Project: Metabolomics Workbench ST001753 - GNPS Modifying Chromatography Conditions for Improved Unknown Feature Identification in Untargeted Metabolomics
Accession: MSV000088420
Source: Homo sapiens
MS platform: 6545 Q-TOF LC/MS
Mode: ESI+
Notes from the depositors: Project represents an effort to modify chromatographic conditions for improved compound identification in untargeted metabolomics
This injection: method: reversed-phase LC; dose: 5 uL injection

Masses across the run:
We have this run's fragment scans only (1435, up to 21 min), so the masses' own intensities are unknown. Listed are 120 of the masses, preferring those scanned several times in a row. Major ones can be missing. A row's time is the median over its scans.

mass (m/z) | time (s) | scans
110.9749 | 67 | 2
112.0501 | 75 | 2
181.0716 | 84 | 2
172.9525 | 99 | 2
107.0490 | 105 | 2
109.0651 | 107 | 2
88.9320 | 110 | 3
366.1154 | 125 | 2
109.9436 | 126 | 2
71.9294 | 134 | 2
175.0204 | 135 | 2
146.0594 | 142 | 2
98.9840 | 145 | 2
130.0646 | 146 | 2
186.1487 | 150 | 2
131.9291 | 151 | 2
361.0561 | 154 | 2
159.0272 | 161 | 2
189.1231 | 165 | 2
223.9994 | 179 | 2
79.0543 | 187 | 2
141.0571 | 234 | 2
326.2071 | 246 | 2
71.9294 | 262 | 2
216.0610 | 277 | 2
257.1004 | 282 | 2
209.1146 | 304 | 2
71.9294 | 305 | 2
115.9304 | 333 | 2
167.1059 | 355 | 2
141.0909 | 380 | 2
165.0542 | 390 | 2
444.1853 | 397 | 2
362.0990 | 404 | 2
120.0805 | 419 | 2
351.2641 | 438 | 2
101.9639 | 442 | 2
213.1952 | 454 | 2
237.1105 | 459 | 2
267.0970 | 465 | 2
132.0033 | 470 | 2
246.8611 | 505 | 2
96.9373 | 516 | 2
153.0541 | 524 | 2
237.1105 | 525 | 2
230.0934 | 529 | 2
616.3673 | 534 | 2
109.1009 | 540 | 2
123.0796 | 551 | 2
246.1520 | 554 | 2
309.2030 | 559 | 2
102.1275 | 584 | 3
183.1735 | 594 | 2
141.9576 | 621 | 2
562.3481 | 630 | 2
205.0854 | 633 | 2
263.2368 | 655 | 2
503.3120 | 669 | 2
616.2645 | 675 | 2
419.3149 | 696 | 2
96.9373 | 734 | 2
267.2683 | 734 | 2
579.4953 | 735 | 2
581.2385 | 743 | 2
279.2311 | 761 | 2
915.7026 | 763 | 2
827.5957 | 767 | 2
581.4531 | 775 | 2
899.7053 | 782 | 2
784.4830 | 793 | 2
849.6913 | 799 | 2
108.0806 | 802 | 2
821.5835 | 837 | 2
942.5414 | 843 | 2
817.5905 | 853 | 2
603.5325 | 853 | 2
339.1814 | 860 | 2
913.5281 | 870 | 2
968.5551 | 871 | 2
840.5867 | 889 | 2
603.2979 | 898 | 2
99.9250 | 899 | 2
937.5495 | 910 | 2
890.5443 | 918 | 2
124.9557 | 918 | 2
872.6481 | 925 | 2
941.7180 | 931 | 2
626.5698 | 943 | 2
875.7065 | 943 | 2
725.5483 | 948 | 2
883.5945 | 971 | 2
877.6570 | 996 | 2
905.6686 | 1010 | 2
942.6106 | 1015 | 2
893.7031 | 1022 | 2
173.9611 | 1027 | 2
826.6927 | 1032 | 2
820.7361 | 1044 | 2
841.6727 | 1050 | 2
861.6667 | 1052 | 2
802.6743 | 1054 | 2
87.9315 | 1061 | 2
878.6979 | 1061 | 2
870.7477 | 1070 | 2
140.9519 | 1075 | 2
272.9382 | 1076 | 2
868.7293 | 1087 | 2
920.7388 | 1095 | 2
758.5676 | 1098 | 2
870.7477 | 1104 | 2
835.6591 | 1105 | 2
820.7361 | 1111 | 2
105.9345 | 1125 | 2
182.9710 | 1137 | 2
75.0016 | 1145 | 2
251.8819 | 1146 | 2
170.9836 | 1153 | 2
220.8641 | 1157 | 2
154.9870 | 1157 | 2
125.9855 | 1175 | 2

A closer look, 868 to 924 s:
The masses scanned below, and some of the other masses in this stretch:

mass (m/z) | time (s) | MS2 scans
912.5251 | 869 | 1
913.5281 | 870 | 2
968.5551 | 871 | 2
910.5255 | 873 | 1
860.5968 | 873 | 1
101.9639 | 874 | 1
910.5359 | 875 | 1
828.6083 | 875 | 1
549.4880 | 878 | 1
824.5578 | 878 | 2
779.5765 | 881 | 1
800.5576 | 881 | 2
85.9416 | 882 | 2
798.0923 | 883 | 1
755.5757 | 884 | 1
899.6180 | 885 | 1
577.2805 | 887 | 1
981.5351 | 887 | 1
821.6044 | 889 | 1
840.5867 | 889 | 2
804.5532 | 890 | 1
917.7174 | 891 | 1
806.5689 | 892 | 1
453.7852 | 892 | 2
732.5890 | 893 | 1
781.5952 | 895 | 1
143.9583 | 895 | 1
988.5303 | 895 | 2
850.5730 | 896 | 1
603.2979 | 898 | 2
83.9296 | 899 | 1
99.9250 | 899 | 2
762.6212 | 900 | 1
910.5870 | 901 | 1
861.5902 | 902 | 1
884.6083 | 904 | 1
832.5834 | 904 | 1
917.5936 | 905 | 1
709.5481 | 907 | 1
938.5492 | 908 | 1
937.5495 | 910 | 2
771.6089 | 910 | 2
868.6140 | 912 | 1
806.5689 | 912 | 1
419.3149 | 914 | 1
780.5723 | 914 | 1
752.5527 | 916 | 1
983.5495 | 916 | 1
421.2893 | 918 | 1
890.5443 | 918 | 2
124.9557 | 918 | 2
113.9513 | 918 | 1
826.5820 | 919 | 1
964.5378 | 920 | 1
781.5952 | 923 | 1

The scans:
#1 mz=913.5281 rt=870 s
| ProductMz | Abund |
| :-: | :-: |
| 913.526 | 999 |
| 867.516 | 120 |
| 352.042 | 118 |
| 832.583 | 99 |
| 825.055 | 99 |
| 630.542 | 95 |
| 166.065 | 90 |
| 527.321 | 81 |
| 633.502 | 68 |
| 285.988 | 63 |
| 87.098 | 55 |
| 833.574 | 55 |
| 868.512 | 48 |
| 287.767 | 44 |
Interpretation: Precursor loses CH2O2 to 867.516, SO3 to 833.574. Formula: undetermined. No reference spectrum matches.

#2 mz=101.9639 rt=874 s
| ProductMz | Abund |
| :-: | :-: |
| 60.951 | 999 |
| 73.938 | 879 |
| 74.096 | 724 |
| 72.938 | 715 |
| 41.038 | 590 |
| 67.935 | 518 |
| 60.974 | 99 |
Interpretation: Formula: undetermined. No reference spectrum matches.

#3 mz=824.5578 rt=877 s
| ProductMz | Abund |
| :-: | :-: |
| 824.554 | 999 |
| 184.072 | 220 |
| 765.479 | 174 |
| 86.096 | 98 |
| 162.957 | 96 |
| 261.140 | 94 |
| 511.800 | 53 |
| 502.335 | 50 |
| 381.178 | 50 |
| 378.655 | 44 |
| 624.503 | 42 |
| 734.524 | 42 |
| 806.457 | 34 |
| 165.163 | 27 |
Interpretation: Precursor loses C3H9N to 765.479. Low-mass fragments fit 165.163 C12H21+, 86.096 C5H12N+. Formula: undetermined. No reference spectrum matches.

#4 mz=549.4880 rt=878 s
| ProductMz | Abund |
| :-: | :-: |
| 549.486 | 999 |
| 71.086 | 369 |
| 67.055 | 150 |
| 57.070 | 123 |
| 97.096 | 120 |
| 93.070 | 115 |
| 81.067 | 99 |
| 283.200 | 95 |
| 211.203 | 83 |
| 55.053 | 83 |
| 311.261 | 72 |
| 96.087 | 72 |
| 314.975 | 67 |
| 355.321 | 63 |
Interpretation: Best ion formula, uncertain: C35H65O4+.
Peak formulas, by exact mass:
- 57.070 C4H9+
- 67.055 C5H7+
- 71.086 C5H11+
- 93.070 C7H9+
- 355.321 C22H43O3+
- 549.486 C35H65O4+ (precursor)

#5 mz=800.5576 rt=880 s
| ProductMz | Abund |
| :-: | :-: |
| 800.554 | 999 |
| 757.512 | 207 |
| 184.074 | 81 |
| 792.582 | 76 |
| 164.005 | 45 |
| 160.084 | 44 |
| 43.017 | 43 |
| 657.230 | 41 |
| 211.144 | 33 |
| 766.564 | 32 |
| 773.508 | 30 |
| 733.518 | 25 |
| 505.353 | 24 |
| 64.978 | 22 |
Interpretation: Precursor loses H2S to 766.564. Low-mass fragments fit 43.017 C2H3O+. Formula: undetermined. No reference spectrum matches.

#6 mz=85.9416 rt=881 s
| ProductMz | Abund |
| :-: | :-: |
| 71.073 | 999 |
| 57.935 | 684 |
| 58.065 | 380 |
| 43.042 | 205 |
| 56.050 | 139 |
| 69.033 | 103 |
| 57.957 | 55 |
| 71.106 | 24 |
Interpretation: Formula: undetermined. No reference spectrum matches.

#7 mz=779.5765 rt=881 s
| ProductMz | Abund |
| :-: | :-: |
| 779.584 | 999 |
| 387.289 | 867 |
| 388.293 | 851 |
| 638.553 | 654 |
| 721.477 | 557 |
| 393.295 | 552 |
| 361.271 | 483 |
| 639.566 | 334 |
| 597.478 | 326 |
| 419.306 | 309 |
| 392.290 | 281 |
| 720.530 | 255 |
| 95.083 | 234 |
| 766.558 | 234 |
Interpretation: Precursor loses C2H8NO4P to 638.553. Formula: undetermined. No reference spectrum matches.

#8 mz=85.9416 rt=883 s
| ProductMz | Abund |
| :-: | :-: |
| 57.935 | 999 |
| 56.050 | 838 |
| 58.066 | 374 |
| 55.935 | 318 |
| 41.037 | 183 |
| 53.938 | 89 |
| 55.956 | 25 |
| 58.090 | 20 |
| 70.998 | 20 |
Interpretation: Formula: undetermined. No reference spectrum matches.

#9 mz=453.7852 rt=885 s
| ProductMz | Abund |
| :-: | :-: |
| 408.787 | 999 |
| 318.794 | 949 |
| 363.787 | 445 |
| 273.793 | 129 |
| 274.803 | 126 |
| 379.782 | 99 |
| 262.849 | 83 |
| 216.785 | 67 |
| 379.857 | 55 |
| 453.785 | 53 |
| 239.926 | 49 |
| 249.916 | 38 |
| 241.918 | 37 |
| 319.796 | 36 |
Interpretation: Likely inorganic or metal-containing ion.

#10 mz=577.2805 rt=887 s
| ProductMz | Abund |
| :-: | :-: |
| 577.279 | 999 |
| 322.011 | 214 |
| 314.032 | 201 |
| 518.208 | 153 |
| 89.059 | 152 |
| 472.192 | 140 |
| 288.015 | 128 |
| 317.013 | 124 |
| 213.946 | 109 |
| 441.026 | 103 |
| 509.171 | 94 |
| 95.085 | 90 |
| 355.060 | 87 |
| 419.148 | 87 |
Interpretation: Precursor loses C3H9N to 518.208. Low-mass fragments fit 95.085 C7H11+, 89.059 C4H9O2+. Often a marker: 89.059 (polyethylene glycol unit); isomers are possible. Formula: undetermined. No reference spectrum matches.

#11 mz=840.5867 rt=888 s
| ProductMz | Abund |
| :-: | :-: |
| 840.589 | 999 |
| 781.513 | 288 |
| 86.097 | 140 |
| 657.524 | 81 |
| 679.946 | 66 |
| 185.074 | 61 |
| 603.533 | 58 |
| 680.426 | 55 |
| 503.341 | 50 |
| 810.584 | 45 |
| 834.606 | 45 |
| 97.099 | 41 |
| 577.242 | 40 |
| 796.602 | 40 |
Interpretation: Best ion formula, uncertain: C48H84NNaO7P+. Likely class: Glycerophospholipids.
Peak formulas, by exact mass:
- 86.097 C5H12N+
- 781.513 C45H75NaO7P+
- 840.589 C48H84NNaO7P+ (precursor)

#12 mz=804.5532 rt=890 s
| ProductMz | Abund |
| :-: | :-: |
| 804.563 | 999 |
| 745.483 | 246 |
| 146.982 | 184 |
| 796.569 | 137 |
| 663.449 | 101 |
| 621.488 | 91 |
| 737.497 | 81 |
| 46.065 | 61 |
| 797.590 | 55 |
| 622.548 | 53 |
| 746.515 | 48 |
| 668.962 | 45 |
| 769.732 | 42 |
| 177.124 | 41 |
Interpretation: Best ion formula, uncertain: C44H80NNaO8P+.

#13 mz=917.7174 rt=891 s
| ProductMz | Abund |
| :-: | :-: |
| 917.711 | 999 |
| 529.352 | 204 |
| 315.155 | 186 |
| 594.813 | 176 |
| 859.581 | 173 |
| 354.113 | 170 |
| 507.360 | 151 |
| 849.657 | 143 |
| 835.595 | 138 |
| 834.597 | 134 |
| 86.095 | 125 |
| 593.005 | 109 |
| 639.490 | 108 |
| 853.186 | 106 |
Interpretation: Precursor loses C5H8 to 849.657. Low-mass fragments fit 86.095 C5H12N+. Often a marker: 86.095 (leucine or isoleucine immonium); isomers are possible. Formula: undetermined. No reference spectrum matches.

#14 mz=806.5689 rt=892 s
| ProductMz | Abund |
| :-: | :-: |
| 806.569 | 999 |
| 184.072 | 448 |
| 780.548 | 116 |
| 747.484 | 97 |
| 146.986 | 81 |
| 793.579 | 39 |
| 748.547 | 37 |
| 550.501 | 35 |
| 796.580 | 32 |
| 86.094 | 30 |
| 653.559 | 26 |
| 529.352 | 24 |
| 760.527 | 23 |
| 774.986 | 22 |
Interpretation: Probably PC 38:6, C46H80NO8P, as [M+H]+.
Peak formulas, by exact mass:
- 184.072 C5H15NO4P+
- 550.501 C38H64NO+
- 760.527 C44H75NO7P+
- 780.548 C44H79NO8P+
- 806.569 C46H81NO8P+ (precursor)

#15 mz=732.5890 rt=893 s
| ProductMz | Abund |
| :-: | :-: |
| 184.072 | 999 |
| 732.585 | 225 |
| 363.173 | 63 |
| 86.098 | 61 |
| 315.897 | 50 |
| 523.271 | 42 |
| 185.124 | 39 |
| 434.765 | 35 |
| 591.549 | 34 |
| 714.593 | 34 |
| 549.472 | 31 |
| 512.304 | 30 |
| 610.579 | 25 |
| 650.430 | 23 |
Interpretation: Lipid: PC O-33:1 (C41H82NO7P, [M+H]+).
Peak formulas, by exact mass:
- 184.072 C5H15NO4P+
- 732.585 C41H83NO7P+ (precursor)

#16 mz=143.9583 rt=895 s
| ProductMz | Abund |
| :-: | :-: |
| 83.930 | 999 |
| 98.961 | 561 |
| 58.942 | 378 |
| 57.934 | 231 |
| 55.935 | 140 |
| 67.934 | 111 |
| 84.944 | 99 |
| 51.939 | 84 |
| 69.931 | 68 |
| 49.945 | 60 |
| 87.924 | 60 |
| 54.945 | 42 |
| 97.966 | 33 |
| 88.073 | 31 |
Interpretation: Likely inorganic or metal-containing ion.

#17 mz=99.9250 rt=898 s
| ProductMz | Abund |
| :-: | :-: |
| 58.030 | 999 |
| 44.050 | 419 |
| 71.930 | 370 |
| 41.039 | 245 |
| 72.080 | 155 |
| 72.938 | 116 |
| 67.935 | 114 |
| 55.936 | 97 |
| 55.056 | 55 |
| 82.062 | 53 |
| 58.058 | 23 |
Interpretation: Precursor loses CO to 71.930. Formula: undetermined. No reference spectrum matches.

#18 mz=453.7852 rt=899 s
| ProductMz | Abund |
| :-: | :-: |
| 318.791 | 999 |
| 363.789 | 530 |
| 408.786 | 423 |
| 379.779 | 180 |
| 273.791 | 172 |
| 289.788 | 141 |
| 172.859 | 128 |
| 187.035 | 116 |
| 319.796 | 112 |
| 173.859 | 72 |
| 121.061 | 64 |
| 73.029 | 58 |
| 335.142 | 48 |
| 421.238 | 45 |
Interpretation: Likely inorganic or metal-containing ion.

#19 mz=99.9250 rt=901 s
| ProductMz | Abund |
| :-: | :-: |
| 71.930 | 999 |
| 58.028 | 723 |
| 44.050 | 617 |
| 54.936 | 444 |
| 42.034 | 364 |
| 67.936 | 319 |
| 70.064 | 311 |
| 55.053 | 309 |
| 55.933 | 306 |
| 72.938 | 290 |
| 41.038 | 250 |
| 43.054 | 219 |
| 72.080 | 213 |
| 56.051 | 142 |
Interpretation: Precursor loses CO to 71.930. Formula: undetermined. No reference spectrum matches.

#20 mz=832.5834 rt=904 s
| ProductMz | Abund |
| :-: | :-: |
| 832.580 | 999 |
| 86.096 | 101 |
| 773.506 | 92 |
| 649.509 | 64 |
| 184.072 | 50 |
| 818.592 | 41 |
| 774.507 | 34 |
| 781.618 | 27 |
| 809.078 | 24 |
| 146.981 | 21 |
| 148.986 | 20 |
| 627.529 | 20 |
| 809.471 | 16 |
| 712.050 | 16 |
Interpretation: Probably PC 38:4, C46H84NO8P, as [M+Na]+.
Peak formulas, by exact mass:
- 86.096 C5H12N+
- 146.981 C2H5NaO4P+
- 773.506 C43H75NaO8P+
- 832.580 C46H84NNaO8P+ (precursor)

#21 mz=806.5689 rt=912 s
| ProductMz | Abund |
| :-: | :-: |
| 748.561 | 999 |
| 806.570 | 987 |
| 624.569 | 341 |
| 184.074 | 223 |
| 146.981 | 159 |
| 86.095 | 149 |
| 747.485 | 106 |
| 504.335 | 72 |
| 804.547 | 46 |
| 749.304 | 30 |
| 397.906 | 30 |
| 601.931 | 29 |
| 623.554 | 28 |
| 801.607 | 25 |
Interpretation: Best ion formula, uncertain: C46H81NO8P+. Likely class: Glycerophospholipids.
Peak formulas, by exact mass:
- 86.095 C5H12N+
- 624.569 C42H74NO2+
- 748.561 C44H79NO6P+
- 806.570 C46H81NO8P+ (precursor)

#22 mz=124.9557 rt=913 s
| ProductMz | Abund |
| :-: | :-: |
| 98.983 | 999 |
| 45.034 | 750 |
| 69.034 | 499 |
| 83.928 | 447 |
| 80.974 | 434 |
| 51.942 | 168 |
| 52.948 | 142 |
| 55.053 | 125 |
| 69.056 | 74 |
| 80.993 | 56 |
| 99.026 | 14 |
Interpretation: Likely inorganic or metal-containing ion.

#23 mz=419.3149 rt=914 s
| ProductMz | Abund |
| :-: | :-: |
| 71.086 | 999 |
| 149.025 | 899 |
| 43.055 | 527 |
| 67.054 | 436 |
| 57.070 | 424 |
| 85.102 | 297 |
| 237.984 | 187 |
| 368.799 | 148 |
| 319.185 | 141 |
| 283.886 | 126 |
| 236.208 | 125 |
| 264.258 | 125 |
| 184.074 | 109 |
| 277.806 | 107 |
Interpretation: Best ion formula, uncertain: C26H43O4+. The call may need more than this one scan.
Peak formulas, by exact mass:
- 43.055 C3H7+
- 57.070 C4H9+
- 67.054 C5H7+
- 71.086 C5H11+
- 85.102 C6H13+

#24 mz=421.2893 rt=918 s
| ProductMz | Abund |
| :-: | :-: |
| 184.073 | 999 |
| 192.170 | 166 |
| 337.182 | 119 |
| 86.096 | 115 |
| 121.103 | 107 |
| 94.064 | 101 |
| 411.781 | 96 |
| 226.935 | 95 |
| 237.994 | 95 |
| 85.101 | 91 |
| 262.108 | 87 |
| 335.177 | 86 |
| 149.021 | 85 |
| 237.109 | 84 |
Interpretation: Low-mass fragments fit 86.096 C5H12N+, 85.101 C6H13+. Formula: undetermined. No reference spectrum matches.

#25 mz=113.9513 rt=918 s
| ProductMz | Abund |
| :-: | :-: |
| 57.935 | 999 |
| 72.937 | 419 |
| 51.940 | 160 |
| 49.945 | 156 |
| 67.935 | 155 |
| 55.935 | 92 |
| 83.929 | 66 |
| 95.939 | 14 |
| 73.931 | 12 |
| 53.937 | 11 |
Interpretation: Likely inorganic or metal-containing ion.

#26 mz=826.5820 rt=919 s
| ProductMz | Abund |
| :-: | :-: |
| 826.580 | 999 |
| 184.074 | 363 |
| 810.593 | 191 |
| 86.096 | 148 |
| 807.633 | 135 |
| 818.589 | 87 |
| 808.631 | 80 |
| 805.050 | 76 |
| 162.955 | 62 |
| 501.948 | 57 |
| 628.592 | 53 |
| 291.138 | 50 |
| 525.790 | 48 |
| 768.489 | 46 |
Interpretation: Low-mass fragments fit 86.096 C5H12N+. Formula: undetermined. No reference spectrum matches.

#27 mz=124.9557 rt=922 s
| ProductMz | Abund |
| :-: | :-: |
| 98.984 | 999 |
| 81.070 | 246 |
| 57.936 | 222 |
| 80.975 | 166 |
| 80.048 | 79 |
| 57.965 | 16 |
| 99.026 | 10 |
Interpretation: Likely inorganic or metal-containing ion. A better scan would help confirm this.

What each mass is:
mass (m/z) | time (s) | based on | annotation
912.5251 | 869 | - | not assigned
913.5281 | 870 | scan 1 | not assigned
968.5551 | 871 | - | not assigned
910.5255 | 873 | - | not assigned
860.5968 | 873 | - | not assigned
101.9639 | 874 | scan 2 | not assigned
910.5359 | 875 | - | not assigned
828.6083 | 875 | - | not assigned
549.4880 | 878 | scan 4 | tentatively C35H65O4+
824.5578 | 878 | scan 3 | not assigned
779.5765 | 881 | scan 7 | not assigned
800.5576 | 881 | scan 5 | not assigned
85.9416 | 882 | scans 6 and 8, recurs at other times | not assigned (perhaps background, or a peak's tail)
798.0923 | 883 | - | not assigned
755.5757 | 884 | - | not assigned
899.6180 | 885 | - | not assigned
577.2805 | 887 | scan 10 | not assigned
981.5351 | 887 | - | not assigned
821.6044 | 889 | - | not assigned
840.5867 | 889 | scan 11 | tentatively C48H84NNaO7P+
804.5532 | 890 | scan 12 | tentatively C44H80NNaO8P+
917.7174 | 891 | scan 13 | not assigned
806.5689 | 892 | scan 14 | likely PC 38:6, C46H80NO8P [M+H]+
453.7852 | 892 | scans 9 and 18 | probably an inorganic or metal-containing ion
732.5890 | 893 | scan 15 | PC O-33:1, C41H82NO7P [M+H]+
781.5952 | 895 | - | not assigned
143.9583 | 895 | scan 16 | probably an inorganic or metal-containing ion
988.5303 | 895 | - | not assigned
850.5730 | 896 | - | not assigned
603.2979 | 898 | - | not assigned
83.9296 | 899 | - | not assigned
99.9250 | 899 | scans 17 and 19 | not assigned
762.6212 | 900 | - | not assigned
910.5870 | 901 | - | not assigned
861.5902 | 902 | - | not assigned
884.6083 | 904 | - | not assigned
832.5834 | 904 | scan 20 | likely PC 38:4, C46H84NO8P [M+Na]+
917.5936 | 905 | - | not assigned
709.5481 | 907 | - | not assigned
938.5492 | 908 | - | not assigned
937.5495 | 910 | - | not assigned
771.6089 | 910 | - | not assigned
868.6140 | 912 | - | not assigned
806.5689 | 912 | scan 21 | tentatively C46H81NO8P+
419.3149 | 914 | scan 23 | tentatively C26H43O4+
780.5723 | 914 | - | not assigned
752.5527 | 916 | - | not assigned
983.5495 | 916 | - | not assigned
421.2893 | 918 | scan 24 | not assigned
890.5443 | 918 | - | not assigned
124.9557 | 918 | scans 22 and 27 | probably an inorganic or metal-containing ion
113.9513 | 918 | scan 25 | probably an inorganic or metal-containing ion
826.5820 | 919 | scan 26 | not assigned
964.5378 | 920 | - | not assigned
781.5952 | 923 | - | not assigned